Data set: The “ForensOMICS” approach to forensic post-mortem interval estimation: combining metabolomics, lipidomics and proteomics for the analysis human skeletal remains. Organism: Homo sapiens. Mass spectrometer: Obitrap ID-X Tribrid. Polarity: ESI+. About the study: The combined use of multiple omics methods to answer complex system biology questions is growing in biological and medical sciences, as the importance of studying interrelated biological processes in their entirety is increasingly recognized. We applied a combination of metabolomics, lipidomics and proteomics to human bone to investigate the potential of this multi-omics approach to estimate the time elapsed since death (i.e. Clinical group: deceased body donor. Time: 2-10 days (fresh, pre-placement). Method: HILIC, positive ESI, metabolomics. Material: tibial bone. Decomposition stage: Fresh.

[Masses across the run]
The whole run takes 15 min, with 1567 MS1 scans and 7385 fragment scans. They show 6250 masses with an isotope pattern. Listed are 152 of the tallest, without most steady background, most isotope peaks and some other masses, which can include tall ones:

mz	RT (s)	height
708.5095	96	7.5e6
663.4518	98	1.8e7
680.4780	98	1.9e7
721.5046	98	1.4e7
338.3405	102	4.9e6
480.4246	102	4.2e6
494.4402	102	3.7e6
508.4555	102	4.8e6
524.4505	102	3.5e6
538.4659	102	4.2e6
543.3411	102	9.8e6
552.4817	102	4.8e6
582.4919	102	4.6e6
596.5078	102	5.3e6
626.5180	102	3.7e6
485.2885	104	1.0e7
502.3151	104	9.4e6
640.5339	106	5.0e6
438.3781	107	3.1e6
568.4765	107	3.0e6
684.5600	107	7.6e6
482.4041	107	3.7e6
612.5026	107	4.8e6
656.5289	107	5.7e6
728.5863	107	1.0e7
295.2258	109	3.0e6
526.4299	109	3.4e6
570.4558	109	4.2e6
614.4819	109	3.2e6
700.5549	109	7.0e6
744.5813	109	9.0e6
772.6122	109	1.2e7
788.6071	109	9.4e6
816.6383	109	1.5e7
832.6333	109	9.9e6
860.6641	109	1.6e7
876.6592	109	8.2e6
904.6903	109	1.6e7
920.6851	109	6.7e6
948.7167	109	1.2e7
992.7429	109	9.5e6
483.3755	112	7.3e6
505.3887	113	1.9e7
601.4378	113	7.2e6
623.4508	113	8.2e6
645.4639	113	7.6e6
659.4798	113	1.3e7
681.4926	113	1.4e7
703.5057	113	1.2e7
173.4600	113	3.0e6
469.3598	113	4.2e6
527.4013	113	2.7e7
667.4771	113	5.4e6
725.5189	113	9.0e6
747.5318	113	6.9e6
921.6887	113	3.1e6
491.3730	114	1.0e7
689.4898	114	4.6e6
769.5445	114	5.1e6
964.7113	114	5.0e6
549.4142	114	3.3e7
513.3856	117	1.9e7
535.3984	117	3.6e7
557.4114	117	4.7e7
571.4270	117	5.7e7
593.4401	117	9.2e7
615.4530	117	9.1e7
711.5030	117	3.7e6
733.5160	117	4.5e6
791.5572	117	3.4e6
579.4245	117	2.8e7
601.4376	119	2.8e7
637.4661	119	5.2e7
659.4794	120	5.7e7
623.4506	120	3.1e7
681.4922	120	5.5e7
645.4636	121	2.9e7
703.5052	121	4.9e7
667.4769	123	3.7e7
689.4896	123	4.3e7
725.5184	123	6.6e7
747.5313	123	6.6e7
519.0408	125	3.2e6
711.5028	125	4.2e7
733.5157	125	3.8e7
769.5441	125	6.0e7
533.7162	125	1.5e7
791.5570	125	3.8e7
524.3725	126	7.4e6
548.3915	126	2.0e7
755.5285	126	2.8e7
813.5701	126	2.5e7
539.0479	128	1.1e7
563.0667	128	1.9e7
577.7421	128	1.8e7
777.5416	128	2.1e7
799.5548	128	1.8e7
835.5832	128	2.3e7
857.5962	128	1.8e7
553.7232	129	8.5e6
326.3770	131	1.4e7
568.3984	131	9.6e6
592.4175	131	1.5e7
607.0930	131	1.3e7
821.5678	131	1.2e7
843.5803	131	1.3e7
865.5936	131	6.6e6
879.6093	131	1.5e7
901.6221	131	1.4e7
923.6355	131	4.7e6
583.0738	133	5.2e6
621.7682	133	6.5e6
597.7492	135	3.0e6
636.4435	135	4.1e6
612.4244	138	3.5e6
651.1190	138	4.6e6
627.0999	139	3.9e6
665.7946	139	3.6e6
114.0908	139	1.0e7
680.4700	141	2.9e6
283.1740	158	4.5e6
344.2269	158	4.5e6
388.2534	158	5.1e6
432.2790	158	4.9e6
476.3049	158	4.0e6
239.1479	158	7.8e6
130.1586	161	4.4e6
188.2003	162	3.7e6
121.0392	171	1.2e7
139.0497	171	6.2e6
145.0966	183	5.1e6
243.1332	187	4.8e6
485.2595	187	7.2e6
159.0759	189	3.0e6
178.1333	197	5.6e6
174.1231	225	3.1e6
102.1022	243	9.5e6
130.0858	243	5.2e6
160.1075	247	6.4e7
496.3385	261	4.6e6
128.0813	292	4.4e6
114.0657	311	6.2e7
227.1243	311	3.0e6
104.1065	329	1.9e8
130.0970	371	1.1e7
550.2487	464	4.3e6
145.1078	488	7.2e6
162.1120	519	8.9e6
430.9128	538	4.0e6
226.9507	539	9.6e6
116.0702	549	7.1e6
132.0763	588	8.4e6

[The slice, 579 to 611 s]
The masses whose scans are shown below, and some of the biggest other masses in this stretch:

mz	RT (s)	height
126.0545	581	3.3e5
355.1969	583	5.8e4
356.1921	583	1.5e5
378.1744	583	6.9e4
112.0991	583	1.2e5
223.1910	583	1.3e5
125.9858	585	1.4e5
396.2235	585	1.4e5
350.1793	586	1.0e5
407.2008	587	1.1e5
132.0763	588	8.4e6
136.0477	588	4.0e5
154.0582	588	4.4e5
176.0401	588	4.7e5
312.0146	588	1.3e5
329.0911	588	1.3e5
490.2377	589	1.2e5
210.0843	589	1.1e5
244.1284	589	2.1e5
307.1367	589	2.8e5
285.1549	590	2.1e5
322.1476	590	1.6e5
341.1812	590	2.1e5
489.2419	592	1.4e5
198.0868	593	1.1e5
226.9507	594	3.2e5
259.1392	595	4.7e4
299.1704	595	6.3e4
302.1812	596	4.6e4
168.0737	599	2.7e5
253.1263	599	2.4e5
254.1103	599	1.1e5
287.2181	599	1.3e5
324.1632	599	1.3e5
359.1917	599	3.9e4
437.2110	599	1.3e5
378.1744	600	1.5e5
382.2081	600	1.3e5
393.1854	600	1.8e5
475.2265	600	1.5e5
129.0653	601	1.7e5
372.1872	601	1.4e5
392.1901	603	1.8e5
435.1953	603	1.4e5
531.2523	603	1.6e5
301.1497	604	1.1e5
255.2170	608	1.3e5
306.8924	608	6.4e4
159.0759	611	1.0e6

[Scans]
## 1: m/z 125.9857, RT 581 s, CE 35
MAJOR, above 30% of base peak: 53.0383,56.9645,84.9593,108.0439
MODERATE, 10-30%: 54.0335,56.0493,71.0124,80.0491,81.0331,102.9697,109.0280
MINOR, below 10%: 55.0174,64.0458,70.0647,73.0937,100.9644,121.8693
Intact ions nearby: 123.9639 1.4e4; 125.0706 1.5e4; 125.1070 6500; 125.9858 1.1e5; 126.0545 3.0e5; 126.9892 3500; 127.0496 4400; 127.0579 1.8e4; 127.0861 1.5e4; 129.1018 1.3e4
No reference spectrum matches. No confident formula. The spectrum may be mixed.

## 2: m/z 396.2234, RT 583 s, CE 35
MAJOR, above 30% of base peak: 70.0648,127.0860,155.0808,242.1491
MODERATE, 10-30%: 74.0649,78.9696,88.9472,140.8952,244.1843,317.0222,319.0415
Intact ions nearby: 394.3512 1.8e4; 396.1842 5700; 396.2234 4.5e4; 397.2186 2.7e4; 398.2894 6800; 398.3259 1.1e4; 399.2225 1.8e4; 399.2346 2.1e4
Likely formula C18H29N5O5 ([M+H]+, ion C18H30N5O5+). A better scan would help confirm this. Confidence 0.89.
Assigned peaks:
  70.0648: C4H8N+
  127.0860: C6H11N2O+
  155.0808: C7H11N2O2+
  242.1491: C11H20N3O3+
Candidates for C18H29N5O5 [M+H]+, with the chance of each:
  NCC(=O)N1CCCC1C(=O)N1CC(O)CC1C(=O)NCC(=O)N1CCCC1 (in silico) 0.12
  none of these 0.88

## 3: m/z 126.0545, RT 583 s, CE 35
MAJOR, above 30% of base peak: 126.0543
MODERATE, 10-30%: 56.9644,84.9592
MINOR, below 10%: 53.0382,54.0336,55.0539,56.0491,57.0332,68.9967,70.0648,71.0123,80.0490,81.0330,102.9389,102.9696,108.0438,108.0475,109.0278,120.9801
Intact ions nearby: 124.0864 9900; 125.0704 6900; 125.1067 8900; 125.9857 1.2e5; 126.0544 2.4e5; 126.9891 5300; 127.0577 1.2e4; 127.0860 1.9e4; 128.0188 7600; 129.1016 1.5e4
The ion is C6H8NO2+. Possibly formed in the source.

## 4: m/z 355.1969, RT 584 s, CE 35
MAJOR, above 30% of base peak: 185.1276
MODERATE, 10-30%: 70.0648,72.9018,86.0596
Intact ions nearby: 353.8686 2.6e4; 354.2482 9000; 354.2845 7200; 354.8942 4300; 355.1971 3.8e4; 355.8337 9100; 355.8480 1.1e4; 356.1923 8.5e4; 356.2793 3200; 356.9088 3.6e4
Likely formula C16H26N4O5 ([M+H]+, ion C16H27N4O5+). A better scan would help confirm this. Confidence 0.88.
Assigned peaks:
  70.0648: C4H8N+
  86.0596: C4H8NO+
  185.1276: C9H17N2O2+
Candidates for C16H26N4O5 [M+H]+, with the chance of each:
  O=C(NCC(=O)N1CCCC1C(=O)N1CCOCC1)C1CC(O)CN1 (in silico) 0.10
  none of these 0.90

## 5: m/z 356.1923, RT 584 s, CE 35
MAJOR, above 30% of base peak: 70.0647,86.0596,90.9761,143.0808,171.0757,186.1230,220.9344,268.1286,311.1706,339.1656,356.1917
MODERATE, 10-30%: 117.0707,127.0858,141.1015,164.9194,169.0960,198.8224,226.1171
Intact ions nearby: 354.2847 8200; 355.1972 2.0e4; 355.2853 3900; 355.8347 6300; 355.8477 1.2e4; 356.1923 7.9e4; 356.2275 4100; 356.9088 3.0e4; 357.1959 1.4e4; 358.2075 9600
Likely formula C15H25N5O5 ([M+H]+, ion C15H26N5O5+). Confidence 0.97.
Assigned peaks:
  70.0647: C4H8N+
  86.0596: C4H8NO+
  127.0858: C6H11N2O+
  141.1015: C7H13N2O+
  143.0808: C6H11N2O2+
  169.0960: C8H13N2O2+
  171.0757: C7H11N2O3+
  186.1230: C8H16N3O2+
  226.1171: C10H16N3O3+
  268.1286: C12H18N3O4+ (C3H8N2O lost)
  311.1706: C14H23N4O4+ (CH3NO lost)
  339.1656: C15H23N4O5+ (NH3 lost)
  356.1917: precursor

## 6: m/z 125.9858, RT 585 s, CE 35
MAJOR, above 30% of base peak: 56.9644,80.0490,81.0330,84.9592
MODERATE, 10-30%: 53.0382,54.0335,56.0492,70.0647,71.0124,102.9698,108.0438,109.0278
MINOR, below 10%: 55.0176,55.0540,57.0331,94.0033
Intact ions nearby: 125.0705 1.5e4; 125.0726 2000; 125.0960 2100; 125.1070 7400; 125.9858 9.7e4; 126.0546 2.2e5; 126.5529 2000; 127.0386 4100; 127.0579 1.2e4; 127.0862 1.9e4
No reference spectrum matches. No confident formula. The spectrum may be mixed.

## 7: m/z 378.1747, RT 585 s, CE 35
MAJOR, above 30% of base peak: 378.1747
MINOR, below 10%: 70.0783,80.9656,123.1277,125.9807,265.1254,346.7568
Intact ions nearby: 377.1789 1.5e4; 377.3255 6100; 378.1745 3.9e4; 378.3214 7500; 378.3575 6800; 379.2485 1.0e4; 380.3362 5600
Likely formula C15H25N5O5 ([M+Na]+, ion C15H25N5NaO5+). This ion alone may not settle the call. Confidence 0.89.
Assigned peaks:
  125.9807: C4NO4+
  265.1254: C10H18N4NaO3+
  378.1747: precursor

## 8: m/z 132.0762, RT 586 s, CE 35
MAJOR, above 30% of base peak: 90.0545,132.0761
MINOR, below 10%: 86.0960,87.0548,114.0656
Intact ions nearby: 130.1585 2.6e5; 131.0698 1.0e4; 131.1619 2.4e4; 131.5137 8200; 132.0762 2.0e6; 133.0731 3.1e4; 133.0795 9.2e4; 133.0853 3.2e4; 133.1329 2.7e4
[M+H]+ of C4H9N3O2, probably Creatine, CN(CC(=O)O)C(=N)N. Confidence 0.86. Class: Carboxylic acids and derivatives.
Assigned peaks:
  87.0548: C3H7N2O+ (CH3NO lost)
  90.0545: C3H8NO2+ (CH2N2 lost)
  132.0761: precursor
Candidates for C4H9N3O2 [M+H]+, with the chance of each:
  Creatine, CN(CC(=O)O)C(=N)N 0.86
  none of these 0.14

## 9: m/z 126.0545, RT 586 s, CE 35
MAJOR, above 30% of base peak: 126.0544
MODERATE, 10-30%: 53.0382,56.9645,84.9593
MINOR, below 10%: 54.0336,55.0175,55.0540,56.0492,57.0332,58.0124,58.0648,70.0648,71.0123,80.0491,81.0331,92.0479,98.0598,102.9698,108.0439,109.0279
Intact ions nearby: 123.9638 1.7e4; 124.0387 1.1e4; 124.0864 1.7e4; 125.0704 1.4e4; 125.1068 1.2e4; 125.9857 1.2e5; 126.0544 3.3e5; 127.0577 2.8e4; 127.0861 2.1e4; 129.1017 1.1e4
The ion is C6H8NO2+. Possibly formed in the source. Confidence 0.98.
Assigned peaks:
  53.0382: C4H5+ (C2H3NO2 lost)
  54.0336: C3H4N+ (C3H4O2 lost)
  55.0175: C3H3O+ (C3H5NO lost)
  55.0540: C4H7+ (C2HNO2 lost)
  56.0492: C3H6N+ (C3H2O2 lost)
  57.0332: C3H5O+ (C3H3NO lost)
  70.0648: C4H8N+ (C2O2 lost)
  71.0123: C3H3O2+ (C3H5N lost)
  80.0491: C5H6N+ (CH2O2 lost)
  81.0331: C5H5O+ (CH3NO lost)
  98.0598: C5H8NO+ (CO lost)
  108.0439: C6H6NO+ (H2O lost)
  109.0279: C6H5O2+ (NH3 lost)
  126.0544: precursor

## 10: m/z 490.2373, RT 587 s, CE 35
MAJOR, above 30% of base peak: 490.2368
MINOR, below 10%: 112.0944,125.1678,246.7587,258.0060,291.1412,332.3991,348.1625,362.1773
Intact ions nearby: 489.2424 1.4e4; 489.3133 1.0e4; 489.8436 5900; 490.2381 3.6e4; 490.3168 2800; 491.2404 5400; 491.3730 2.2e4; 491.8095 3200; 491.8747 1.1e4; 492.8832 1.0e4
Best ion formula, uncertain: C20H33N7NaO6+. This ion alone may not settle the call. Confidence 0.69.
Assigned peaks:
  291.1412: C12H20N4NaO3+
  348.1625: C14H23N5NaO4+
  490.2368: precursor

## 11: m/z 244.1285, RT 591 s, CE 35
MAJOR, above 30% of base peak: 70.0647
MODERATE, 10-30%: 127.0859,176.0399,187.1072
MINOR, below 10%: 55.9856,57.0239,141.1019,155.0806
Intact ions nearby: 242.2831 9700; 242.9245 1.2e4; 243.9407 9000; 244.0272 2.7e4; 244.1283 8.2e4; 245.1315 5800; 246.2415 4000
The ion is C10H18N3O4+. Confidence 1.00.
Assigned peaks:
  70.0647: C4H8N+
  127.0859: C6H11N2O+
  141.1019: C7H13N2O+
  155.0806: C7H11N2O2+ (C3H7NO2 lost)
  187.1072: C8H15N2O3+ (C2H3NO lost)

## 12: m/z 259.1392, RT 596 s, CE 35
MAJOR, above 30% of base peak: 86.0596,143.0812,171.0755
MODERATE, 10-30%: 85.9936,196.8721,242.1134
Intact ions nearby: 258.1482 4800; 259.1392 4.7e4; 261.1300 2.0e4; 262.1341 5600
Likely formula C10H18N4O4 ([M+H]+, ion C10H19N4O4+). Confidence 0.98.
Assigned peaks:
  86.0596: C4H8NO+
  143.0812: C6H11N2O2+
  171.0755: C7H11N2O3+ (C3H8N2O lost)
Candidates for C10H18N4O4 [M+H]+, with the chance of each:
  CC(NC(=O)C1CC(O)CN1C(=O)CN)C(N)=O (in silico) 0.14
  CC(NC(=O)CNC(=O)C1CC(O)CN1)C(N)=O (in silico) 0.04
  none of these 0.82

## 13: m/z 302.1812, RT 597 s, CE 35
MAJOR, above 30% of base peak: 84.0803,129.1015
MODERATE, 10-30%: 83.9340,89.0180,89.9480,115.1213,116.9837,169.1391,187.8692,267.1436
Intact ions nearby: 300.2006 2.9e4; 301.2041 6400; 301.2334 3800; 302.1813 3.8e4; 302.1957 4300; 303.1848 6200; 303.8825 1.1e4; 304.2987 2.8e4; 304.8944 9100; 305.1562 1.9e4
The ion is C12H24N5O4+. This ion alone may not settle the call. Confidence 0.98.
Assigned peaks:
  84.0803: C5H10N+
  129.1015: C6H13N2O+
  267.1436: C12H19N4O3+ (H2O + NH3 lost)

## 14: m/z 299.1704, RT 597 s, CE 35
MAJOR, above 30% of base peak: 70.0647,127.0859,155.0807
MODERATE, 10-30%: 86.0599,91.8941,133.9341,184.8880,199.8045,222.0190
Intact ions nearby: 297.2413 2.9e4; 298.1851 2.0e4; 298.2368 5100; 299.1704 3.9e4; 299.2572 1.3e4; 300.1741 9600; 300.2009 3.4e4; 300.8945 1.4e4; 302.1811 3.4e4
Likely formula C13H22N4O4 ([M+H]+, ion C13H23N4O4+). Confidence 0.94.
Assigned peaks:
  70.0647: C4H8N+
  86.0599: C4H8NO+
  127.0859: C6H11N2O+
  155.0807: C7H11N2O2+

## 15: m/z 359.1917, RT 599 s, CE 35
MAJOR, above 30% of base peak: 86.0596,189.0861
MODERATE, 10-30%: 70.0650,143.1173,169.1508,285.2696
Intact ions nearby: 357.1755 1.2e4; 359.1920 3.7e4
Likely formula C15H26N4O6 ([M+H]+, ion C15H27N4O6+). Confidence 0.97. Class: Carboxylic acids and derivatives.
Assigned peaks:
  70.0650: C4H8N+
  86.0596: C4H8NO+
  143.1173: C7H15N2O+
  189.0861: C7H13N2O4+
Candidates for C15H26N4O6 [M+H]+, with the chance of each:
  CC(C)CC(NC(=O)CN)C(=O)N1CC(O)CC1C(=O)NCC(=O)O (in silico) 0.10
  CCC(C)C(NC(=O)CN)C(=O)N1CC(O)CC1C(=O)NCC(=O)O (in silico) 0.04
  none of these 0.86

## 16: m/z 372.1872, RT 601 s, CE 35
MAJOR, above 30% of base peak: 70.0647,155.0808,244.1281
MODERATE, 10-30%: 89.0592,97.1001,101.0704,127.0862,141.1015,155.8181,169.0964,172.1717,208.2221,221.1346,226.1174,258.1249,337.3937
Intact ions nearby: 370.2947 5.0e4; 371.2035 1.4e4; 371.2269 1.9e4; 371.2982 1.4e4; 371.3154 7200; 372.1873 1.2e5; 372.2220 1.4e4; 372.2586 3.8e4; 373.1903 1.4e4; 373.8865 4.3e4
Likely formula C15H25N5O6 ([M+H]+, ion C15H26N5O6+). Confidence 0.95.
Assigned peaks:
  70.0647: C4H8N+
  89.0592: C4H9O2+
  97.1001: C7H13+
  101.0704: C4H9N2O+
  127.0862: C6H11N2O+
  141.1015: C7H13N2O+
  155.0808: C7H11N2O2+
  169.0964: C8H13N2O2+
  226.1174: C10H16N3O3+
  244.1281: C10H18N3O4+
Candidates for C15H25N5O6 [M+H]+, with the chance of each:
  CC(N)C(=O)NCC(=O)N1CCCC1C(=O)NC(C)C(=O)NCC(=O)O (in silico) 0.21
  none of these 0.79

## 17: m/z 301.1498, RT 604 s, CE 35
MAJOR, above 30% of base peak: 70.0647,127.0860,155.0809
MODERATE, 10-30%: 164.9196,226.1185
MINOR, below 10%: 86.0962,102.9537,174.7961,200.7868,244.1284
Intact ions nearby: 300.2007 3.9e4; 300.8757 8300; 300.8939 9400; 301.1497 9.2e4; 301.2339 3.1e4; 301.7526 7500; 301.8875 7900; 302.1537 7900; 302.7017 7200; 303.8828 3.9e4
Likely formula C12H20N4O5 ([M+H]+, ion C12H21N4O5+). Confidence 0.97. Class: Polypeptides.
Assigned peaks:
  70.0647: C4H8N+
  86.0962: C5H12N+
  127.0860: C6H11N2O+
  155.0809: C7H11N2O2+
  244.1284: C10H18N3O4+ (C2H3NO lost)
Candidates for C12H20N4O5 [M+H]+, with the chance of each:
  CC(NC(=O)C1CCCN1C(=O)CN)C(=O)NCC(=O)O (in silico) 0.14
  none of these 0.86

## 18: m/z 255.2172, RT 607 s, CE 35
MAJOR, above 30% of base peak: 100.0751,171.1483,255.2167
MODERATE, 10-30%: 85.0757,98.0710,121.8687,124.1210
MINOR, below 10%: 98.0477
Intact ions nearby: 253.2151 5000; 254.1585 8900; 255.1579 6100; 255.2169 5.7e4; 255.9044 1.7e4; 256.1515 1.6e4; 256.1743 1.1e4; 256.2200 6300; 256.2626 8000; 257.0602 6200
Best ion formula, uncertain: C13H27N4O+. Confidence 0.90.
Assigned peaks:
  85.0757: C4H9N2+
  98.0710: C4H8N3+
  100.0751: C5H10NO+
  171.1483: C9H19N2O+ (C4H8N2 lost)
  255.2167: precursor

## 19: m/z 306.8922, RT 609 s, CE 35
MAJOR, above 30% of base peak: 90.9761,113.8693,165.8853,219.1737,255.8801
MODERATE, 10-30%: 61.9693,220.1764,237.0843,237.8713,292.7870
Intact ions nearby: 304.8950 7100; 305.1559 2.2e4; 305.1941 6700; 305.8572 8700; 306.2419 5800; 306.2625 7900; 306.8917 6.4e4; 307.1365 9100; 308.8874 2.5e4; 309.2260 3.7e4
Reads as inorganic or metal-containing ion. Confidence 0.80.

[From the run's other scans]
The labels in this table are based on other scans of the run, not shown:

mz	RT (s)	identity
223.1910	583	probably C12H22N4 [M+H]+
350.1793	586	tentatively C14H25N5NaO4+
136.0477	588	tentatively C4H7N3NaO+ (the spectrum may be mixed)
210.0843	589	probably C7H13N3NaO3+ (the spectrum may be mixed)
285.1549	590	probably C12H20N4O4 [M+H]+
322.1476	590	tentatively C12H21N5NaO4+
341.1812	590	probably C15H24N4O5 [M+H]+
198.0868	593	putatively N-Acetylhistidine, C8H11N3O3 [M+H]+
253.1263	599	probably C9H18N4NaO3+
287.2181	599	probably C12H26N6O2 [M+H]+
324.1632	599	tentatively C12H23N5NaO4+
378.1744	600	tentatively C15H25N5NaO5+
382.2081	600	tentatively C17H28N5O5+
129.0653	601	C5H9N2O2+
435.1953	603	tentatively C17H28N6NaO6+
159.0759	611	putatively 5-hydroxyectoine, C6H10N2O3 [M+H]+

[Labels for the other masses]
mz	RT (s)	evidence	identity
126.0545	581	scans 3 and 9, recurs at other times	probably C6H8NO2+ (perhaps background, or a peak's tail)
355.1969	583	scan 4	probably C16H26N4O5 [M+H]+
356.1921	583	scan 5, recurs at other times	probably C15H25N5O5 [M+H]+ (perhaps background, or a peak's tail)
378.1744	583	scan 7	probably C15H25N5O5 [M+Na]+
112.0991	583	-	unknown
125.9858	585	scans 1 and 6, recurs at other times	unknown (perhaps background, or a peak's tail)
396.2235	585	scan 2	probably C18H29N5O5 [M+H]+
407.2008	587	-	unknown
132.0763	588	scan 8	likely Creatine, C4H9N3O2 [M+H]+
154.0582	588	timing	probably [M+Na]+ of the molecule that gives 132.0763 (likely Creatine)
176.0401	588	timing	probably [M+2Na-H]+ of the molecule that gives 132.0763 (likely Creatine)
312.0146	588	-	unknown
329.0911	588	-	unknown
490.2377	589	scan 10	tentatively C20H33N7NaO6+
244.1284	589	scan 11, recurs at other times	C10H18N3O4+ (perhaps background, or a peak's tail)
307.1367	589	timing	probably [M+Na]+ of the molecule that gives 285.1549 (C12H20N4O4)
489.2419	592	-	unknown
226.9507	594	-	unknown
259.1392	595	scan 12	probably C10H18N4O4 [M+H]+
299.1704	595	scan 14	probably C13H22N4O4 [M+H]+
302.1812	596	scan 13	probably C12H24N5O4+
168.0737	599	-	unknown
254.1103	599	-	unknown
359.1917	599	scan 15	probably C15H26N4O6 [M+H]+
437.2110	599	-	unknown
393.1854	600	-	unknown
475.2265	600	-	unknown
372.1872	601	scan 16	probably C15H25N5O6 [M+H]+
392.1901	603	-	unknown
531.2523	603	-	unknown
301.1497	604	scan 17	probably C12H20N4O5 [M+H]+
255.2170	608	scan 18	tentatively C13H27N4O+
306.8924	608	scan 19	probably an inorganic or metal-containing ion

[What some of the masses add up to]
- At 588 s, 3 masses probably come from one molecule, likely Creatine (C4H9N3O2): 132.0763 [M+H]+, 154.0582 [M+Na]+ and 176.0401 [M+2Na-H]+.
- At 590 s, 2 masses probably come from one molecule, C12H20N4O4: 285.1549 [M+H]+ and 307.1367 [M+Na]+.